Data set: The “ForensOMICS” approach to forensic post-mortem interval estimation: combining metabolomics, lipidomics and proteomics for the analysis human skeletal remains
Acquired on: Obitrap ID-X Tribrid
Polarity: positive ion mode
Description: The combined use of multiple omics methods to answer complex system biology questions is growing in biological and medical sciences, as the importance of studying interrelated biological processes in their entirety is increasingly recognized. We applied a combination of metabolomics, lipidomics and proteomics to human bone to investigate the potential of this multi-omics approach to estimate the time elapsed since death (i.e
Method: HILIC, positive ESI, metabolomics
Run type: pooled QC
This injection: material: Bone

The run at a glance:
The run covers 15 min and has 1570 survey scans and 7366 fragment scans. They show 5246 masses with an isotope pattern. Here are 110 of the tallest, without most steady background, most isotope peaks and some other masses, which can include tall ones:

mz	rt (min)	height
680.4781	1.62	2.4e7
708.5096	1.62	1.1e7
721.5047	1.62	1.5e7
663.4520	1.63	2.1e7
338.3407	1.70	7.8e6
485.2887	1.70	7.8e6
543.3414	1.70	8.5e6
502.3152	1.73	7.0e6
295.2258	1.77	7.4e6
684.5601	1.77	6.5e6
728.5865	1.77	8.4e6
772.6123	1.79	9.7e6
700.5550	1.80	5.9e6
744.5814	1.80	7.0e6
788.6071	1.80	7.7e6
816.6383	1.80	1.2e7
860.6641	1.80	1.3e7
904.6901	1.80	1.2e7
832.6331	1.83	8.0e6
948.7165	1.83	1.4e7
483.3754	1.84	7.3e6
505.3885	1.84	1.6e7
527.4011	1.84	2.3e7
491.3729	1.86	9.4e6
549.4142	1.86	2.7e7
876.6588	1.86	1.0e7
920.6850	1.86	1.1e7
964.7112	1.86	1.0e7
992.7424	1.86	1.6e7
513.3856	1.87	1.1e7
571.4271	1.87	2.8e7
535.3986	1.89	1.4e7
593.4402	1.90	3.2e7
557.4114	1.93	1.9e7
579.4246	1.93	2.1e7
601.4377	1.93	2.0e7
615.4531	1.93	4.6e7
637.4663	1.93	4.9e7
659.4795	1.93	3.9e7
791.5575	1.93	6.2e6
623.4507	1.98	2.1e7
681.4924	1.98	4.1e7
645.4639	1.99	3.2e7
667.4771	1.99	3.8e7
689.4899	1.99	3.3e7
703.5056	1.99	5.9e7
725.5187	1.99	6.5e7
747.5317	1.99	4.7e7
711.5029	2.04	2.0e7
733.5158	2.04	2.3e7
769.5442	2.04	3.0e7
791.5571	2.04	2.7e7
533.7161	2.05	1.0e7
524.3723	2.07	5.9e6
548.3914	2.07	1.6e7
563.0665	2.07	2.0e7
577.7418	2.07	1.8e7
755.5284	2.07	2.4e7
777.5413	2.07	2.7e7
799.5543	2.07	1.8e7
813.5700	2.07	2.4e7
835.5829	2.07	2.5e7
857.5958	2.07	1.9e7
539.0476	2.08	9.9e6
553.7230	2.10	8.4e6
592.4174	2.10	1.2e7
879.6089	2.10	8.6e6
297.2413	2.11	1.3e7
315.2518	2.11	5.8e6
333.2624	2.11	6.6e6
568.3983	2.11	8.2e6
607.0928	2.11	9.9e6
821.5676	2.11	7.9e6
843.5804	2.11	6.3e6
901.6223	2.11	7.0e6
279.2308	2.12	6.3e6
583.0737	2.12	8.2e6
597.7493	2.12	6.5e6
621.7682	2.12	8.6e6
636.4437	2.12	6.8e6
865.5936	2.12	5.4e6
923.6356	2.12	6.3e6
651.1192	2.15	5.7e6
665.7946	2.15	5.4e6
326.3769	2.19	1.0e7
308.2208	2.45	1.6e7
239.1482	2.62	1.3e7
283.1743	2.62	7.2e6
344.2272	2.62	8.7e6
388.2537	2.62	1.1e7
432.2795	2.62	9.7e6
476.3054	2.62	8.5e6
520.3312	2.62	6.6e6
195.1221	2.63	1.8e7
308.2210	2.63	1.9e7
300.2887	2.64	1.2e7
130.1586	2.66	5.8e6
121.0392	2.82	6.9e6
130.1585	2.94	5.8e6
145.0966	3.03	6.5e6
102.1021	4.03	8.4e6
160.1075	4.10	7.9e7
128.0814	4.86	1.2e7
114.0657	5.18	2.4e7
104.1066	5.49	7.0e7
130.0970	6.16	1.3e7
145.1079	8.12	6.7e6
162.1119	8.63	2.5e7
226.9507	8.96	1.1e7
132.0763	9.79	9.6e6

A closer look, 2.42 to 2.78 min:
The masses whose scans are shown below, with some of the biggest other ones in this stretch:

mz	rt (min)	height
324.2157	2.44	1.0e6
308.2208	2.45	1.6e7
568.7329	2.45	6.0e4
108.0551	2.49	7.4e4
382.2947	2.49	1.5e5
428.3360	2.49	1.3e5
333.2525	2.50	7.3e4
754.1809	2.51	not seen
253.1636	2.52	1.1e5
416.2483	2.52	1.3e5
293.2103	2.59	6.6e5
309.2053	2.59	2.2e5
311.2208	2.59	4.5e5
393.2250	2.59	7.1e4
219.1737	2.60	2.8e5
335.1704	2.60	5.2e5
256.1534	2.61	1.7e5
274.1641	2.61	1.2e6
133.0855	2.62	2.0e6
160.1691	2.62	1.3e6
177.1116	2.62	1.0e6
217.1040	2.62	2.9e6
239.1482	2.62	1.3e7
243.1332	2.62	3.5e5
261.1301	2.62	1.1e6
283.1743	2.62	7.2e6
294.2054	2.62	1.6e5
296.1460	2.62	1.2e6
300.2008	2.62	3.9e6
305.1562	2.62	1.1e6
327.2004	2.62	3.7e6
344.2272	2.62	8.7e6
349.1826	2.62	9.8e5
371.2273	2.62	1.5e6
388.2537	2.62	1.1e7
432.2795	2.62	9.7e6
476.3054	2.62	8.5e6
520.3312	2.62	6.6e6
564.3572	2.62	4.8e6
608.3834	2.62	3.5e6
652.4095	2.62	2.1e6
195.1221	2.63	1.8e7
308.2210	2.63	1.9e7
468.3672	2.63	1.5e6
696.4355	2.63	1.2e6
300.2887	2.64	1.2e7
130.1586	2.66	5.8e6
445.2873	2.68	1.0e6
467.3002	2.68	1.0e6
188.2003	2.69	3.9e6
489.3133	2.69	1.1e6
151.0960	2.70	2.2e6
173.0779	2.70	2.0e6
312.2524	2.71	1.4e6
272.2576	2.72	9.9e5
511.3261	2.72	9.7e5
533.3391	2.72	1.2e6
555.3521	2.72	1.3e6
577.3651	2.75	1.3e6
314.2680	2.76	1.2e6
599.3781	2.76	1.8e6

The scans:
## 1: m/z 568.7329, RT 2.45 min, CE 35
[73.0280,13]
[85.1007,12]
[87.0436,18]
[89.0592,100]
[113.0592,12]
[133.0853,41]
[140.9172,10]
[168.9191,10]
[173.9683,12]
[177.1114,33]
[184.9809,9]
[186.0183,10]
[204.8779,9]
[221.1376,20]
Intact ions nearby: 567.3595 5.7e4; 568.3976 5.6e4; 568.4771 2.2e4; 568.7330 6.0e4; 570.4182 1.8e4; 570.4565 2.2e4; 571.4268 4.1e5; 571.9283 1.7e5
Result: No confident match or formula. The spectrum may be mixed.

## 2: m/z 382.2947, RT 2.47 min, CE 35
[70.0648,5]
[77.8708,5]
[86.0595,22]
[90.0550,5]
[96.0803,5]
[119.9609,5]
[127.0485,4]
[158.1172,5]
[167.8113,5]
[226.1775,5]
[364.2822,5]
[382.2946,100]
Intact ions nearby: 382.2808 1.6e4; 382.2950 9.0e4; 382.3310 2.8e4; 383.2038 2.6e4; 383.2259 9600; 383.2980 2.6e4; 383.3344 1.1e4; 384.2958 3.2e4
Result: Tentative formulas, best first: C22H40NO4+ 0.85. The first would be C22H39NO4 as [M+H]+.

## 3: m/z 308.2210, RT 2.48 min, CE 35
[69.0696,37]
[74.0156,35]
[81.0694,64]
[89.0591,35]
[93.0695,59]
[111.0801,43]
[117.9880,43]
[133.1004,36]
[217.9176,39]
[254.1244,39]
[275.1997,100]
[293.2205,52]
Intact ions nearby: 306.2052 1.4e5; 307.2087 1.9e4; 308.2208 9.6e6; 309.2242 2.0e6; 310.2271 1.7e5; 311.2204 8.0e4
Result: Ion formula C18H30NO3+; adduct and structure open. (p = 0.93)

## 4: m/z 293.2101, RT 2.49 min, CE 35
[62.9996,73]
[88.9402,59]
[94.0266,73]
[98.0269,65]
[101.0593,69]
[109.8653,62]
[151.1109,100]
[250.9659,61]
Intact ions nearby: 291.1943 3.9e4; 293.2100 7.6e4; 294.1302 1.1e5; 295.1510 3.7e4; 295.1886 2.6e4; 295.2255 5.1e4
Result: Tentative composition C18H29O3+. A better scan would help confirm this. Some main peaks are unassigned, so the spectrum may be mixed.

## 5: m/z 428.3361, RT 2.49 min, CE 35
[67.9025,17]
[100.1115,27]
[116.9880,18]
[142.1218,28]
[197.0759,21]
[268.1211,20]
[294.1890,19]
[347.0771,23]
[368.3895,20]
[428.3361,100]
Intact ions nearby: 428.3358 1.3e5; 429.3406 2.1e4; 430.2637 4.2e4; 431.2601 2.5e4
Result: Tentative composition C24H46NO5+. A better scan would help confirm this.

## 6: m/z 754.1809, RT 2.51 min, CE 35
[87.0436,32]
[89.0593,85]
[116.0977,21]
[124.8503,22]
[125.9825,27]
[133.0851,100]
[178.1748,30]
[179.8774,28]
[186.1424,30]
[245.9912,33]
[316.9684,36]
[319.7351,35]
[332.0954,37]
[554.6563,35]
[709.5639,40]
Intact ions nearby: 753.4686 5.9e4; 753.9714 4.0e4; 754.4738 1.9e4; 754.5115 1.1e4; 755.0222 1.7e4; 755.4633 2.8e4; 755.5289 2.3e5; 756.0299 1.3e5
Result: No confident match or formula.

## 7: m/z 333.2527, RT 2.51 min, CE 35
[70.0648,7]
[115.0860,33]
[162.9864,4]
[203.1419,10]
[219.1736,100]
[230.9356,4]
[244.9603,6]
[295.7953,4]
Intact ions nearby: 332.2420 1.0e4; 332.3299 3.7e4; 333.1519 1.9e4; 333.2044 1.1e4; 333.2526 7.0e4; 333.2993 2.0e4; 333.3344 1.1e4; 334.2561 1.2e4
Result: Fragments: 219.1736 C15H23O+, 203.1419 C14H19O+, 115.0860 C5H11N2O+, 70.0648 C4H8N+. Likely formula C20H32N2O2 ([M+H]+, ion C20H33N2O2+). (p = 0.97)

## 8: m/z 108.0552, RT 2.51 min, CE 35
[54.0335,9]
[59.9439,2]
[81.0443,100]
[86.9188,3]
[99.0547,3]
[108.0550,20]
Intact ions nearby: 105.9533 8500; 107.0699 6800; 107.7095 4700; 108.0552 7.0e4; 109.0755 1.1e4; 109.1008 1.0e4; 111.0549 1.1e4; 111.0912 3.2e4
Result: Likely formula C5H5N3 ([M+H]+, ion C5H6N3+). (p = 1.00).
Possible structures for C5H5N3 [M+H]+ (probability): 0.41 2-(1H-imidazol-5-yl)acetonitrile, N#CCc1cnc[nH]1 | 0.59 other

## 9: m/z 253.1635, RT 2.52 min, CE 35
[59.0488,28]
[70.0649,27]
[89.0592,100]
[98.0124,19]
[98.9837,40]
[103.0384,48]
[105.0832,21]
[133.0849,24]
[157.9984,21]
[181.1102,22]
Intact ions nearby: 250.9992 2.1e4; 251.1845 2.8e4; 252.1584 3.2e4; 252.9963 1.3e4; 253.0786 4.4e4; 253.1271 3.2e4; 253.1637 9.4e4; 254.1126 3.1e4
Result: Not annotated.

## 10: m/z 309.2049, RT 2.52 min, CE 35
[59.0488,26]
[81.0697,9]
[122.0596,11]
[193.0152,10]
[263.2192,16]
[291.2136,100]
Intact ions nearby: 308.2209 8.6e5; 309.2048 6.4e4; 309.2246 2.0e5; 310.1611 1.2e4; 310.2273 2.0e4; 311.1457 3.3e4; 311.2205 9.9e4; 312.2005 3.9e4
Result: Ion formula C18H29O4+; adduct and structure open. A better scan would help confirm this. The spectrum may be mixed.

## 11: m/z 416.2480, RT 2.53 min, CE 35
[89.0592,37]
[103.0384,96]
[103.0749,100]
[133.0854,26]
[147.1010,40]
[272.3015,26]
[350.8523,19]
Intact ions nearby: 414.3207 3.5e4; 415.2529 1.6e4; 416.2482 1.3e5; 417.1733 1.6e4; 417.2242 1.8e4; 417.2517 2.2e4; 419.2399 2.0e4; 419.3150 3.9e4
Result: Tentative composition C17H38NO10+. The call may need more than this one scan. (p = 0.78)

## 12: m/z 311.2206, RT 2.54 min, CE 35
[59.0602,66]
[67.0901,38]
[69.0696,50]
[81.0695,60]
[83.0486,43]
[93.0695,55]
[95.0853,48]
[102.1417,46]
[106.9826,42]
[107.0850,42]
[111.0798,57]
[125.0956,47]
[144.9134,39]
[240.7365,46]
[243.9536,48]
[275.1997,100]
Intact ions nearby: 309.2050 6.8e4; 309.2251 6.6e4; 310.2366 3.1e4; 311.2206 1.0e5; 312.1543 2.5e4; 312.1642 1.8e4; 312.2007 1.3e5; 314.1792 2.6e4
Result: Neutral losses: 2 H2O to 275.1997. Tentative composition C18H31O4+. (p = 0.79)

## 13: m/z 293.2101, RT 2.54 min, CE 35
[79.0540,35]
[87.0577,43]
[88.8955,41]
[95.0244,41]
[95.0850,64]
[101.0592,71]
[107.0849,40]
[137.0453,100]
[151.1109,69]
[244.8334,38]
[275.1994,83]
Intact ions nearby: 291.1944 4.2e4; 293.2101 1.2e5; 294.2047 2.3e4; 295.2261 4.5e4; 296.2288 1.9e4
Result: Neutral losses: H2O to 275.1994. Tentative composition C18H29O3+. (p = 0.74)

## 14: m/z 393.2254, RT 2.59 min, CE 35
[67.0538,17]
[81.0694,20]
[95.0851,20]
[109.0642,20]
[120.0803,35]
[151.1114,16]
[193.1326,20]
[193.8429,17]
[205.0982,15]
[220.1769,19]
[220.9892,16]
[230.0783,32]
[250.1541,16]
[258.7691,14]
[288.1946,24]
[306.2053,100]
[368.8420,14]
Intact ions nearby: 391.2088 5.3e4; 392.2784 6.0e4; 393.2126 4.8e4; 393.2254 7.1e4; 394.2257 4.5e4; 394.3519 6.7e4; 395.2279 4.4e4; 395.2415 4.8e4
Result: Not annotated.

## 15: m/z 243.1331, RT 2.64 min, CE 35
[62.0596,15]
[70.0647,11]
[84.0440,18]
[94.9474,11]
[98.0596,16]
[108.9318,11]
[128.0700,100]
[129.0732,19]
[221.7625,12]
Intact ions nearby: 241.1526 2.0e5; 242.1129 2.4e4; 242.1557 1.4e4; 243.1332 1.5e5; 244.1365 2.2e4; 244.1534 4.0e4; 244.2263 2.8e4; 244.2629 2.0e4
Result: Tentative composition C11H19N2O4+. (p = 0.74)

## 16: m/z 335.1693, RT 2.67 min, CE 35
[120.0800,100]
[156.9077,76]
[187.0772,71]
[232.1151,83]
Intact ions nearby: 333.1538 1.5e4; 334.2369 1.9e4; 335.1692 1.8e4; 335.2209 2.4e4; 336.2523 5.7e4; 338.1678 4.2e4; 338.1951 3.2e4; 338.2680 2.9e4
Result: Likely formula C16H22N4O4 ([M+H]+, ion C16H23N4O4+). A better scan would help confirm this. (p = 0.72) The spectrum may be mixed.

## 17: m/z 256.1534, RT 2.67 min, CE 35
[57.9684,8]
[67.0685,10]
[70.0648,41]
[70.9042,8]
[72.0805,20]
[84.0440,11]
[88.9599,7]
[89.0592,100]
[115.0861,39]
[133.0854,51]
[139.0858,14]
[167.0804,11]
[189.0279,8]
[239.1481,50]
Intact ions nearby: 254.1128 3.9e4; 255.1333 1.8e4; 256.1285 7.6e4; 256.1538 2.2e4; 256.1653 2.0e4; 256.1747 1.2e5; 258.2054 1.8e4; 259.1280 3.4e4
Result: Ion formula C13H22NO4+; adduct and structure open. A better scan would help confirm this. (p = 0.94) The spectrum may be mixed.

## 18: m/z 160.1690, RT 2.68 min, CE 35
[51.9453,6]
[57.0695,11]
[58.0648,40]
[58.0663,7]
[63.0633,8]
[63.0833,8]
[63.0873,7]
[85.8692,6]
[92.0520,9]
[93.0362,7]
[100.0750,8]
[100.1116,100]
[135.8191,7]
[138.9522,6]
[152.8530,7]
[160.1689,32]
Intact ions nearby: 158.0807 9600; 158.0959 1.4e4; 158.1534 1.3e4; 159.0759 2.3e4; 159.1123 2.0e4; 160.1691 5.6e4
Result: Likely formula C9H21NO ([M+H]+, ion C9H22NO+). A better scan would help confirm this. (p = 0.85)

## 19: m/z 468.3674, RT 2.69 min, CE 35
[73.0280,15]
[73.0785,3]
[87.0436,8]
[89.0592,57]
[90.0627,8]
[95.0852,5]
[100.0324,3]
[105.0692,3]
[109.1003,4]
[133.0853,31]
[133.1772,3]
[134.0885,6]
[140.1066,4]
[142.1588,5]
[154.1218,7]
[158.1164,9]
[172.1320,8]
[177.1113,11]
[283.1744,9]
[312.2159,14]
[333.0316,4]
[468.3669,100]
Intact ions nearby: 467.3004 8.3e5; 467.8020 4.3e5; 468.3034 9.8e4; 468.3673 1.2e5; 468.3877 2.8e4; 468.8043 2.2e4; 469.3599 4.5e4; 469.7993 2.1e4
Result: Assigned product ions: 312.2159 C17H30NO4+, 172.1320 C9H18NO2+, 158.1164 C8H16NO2+, 73.0280 C3H5O2+. Tentative composition C27H50NO5+. (p = 0.68) The spectrum may be mixed.

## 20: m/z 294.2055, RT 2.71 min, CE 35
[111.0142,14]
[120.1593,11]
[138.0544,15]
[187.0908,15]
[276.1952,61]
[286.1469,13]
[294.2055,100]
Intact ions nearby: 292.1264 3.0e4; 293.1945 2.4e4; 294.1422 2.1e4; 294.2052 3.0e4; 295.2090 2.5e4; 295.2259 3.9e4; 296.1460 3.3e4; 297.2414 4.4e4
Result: Neutral losses: H2O to 276.1952.

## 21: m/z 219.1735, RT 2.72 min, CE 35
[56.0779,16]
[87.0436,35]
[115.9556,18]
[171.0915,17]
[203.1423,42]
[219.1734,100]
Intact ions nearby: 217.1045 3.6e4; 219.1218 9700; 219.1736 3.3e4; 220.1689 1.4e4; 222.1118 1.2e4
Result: Tentative composition C15H23O+.

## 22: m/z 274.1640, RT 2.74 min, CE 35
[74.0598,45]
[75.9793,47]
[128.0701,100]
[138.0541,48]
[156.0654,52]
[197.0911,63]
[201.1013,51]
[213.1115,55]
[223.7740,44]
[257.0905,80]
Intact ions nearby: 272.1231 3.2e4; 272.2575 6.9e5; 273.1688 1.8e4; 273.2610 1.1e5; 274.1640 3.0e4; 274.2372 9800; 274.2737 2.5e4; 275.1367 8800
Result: Tentative composition C13H24NO5+. A better scan would help confirm this. (p = 0.70) The spectrum may be mixed.

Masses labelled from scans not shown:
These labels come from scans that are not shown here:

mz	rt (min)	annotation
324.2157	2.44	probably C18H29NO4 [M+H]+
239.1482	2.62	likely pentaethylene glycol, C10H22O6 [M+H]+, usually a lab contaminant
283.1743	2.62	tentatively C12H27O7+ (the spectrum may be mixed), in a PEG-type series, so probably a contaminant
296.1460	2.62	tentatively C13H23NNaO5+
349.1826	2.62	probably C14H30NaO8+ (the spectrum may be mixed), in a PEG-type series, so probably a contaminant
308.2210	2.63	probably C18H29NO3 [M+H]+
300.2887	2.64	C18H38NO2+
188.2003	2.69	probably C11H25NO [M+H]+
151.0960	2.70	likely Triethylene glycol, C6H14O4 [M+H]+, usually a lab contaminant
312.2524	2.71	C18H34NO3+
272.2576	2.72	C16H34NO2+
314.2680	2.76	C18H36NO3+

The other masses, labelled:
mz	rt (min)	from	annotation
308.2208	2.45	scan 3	C18H30NO3+
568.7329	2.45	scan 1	no label
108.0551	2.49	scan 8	probably C5H5N3 [M+H]+
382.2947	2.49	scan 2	no label
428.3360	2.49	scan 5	tentatively C24H46NO5+
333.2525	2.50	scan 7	probably C20H32N2O2 [M+H]+
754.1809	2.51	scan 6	no label
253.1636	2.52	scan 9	no label
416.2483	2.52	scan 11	tentatively C17H38NO10+
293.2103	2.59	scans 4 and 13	tentatively C18H29O3+ (the spectrum may be mixed)
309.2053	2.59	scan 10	probably C18H29O4+ (the spectrum may be mixed)
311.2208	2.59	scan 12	tentatively C18H31O4+
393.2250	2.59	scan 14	no label
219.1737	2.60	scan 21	tentatively C15H23O+
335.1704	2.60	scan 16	probably C16H22N4O4 [M+H]+ (the spectrum may be mixed)
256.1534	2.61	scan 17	probably C13H22NO4+ (the spectrum may be mixed)
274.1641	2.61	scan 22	tentatively C13H24NO5+ (the spectrum may be mixed)
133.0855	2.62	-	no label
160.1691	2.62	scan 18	probably C9H21NO [M+H]+
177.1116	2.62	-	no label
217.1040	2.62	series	likely a PEG-type polymer or detergent, in a series with steps of C2H4O
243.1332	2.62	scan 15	tentatively C11H19N2O4+
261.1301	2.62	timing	probably [M+Na]+ of the molecule that gives 239.1482 (likely pentaethylene glycol), usually a lab contaminant
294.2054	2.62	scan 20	no label
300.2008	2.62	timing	probably [M+NH4]+ of the molecule that gives 283.1743 (tentatively C12H26O7), in a PEG-type series, so probably a contaminant
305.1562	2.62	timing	probably [M+Na]+ of the molecule that gives 283.1743 (tentatively C12H26O7), in a PEG-type series, so probably a contaminant
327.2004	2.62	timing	probably [M+H]+ of the molecule that gives 349.1826 (C14H30O8), in a PEG-type series, so probably a contaminant
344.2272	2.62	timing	probably [M+NH4]+ of the molecule that gives 349.1826 (C14H30O8), in a PEG-type series, so probably a contaminant
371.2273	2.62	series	likely a PEG-type polymer or detergent, in a series with steps of C2H4O
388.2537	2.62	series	likely a PEG-type polymer or detergent, in a series with steps of C2H4O
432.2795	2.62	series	likely a PEG-type polymer or detergent, in a series with steps of C2H4O
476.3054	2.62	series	likely a PEG-type polymer or detergent, in a series with steps of C2H4O
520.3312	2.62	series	likely a PEG-type polymer or detergent, in a series with steps of C2H4O
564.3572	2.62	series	likely a PEG-type polymer or detergent, in a series with steps of C2H4O
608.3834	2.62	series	likely a PEG-type polymer or detergent, in a series with steps of C2H4O
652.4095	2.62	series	likely a PEG-type polymer or detergent, in a series with steps of C2H4O
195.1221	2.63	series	likely a PEG-type polymer or detergent, in a series with steps of C2H4O
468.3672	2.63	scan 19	tentatively C27H50NO5+ (the spectrum may be mixed)
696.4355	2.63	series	likely a PEG-type polymer or detergent, in a series with steps of C2H4O
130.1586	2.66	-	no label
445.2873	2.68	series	likely a PEG-type polymer or detergent, in a series with steps of C2H4O
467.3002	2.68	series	likely a PEG-type polymer or detergent, in a series with steps of C2H4O
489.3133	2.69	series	likely a PEG-type polymer or detergent, in a series with steps of C2H4O
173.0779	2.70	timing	probably [M+Na]+ of the molecule that gives 151.0960 (likely Triethylene glycol), usually a lab contaminant
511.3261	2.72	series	likely a PEG-type polymer or detergent, in a series with steps of C2H4O
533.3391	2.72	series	likely a PEG-type polymer or detergent, in a series with steps of C2H4O
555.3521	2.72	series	likely a PEG-type polymer or detergent, in a series with steps of C2H4O
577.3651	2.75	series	likely a PEG-type polymer or detergent, in a series with steps of C2H4O
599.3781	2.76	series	likely a PEG-type polymer or detergent, in a series with steps of C2H4O

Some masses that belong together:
- At 2.62 min, 2 masses probably come from one molecule, likely pentaethylene glycol (C10H22O6), usually a lab contaminant: 239.1482 [M+H]+ and 261.1301 [M+Na]+.
- At 2.62 min, 3 masses probably come from one molecule, C12H26O7, in a PEG-type series, so probably a contaminant: 283.1743 [M+H]+, 305.1562 [M+Na]+ and 300.2008 [M+NH4]+.
- At 2.62 min, 3 masses probably come from one molecule, C14H30O8, in a PEG-type series, so probably a contaminant: 349.1826 [M+Na]+, 327.2004 [M+H]+ and 344.2272 [M+NH4]+.
- At 2.70 min, 2 masses probably come from one molecule, likely Triethylene glycol (C6H14O4), usually a lab contaminant: 151.0960 [M+H]+ and 173.0779 [M+Na]+.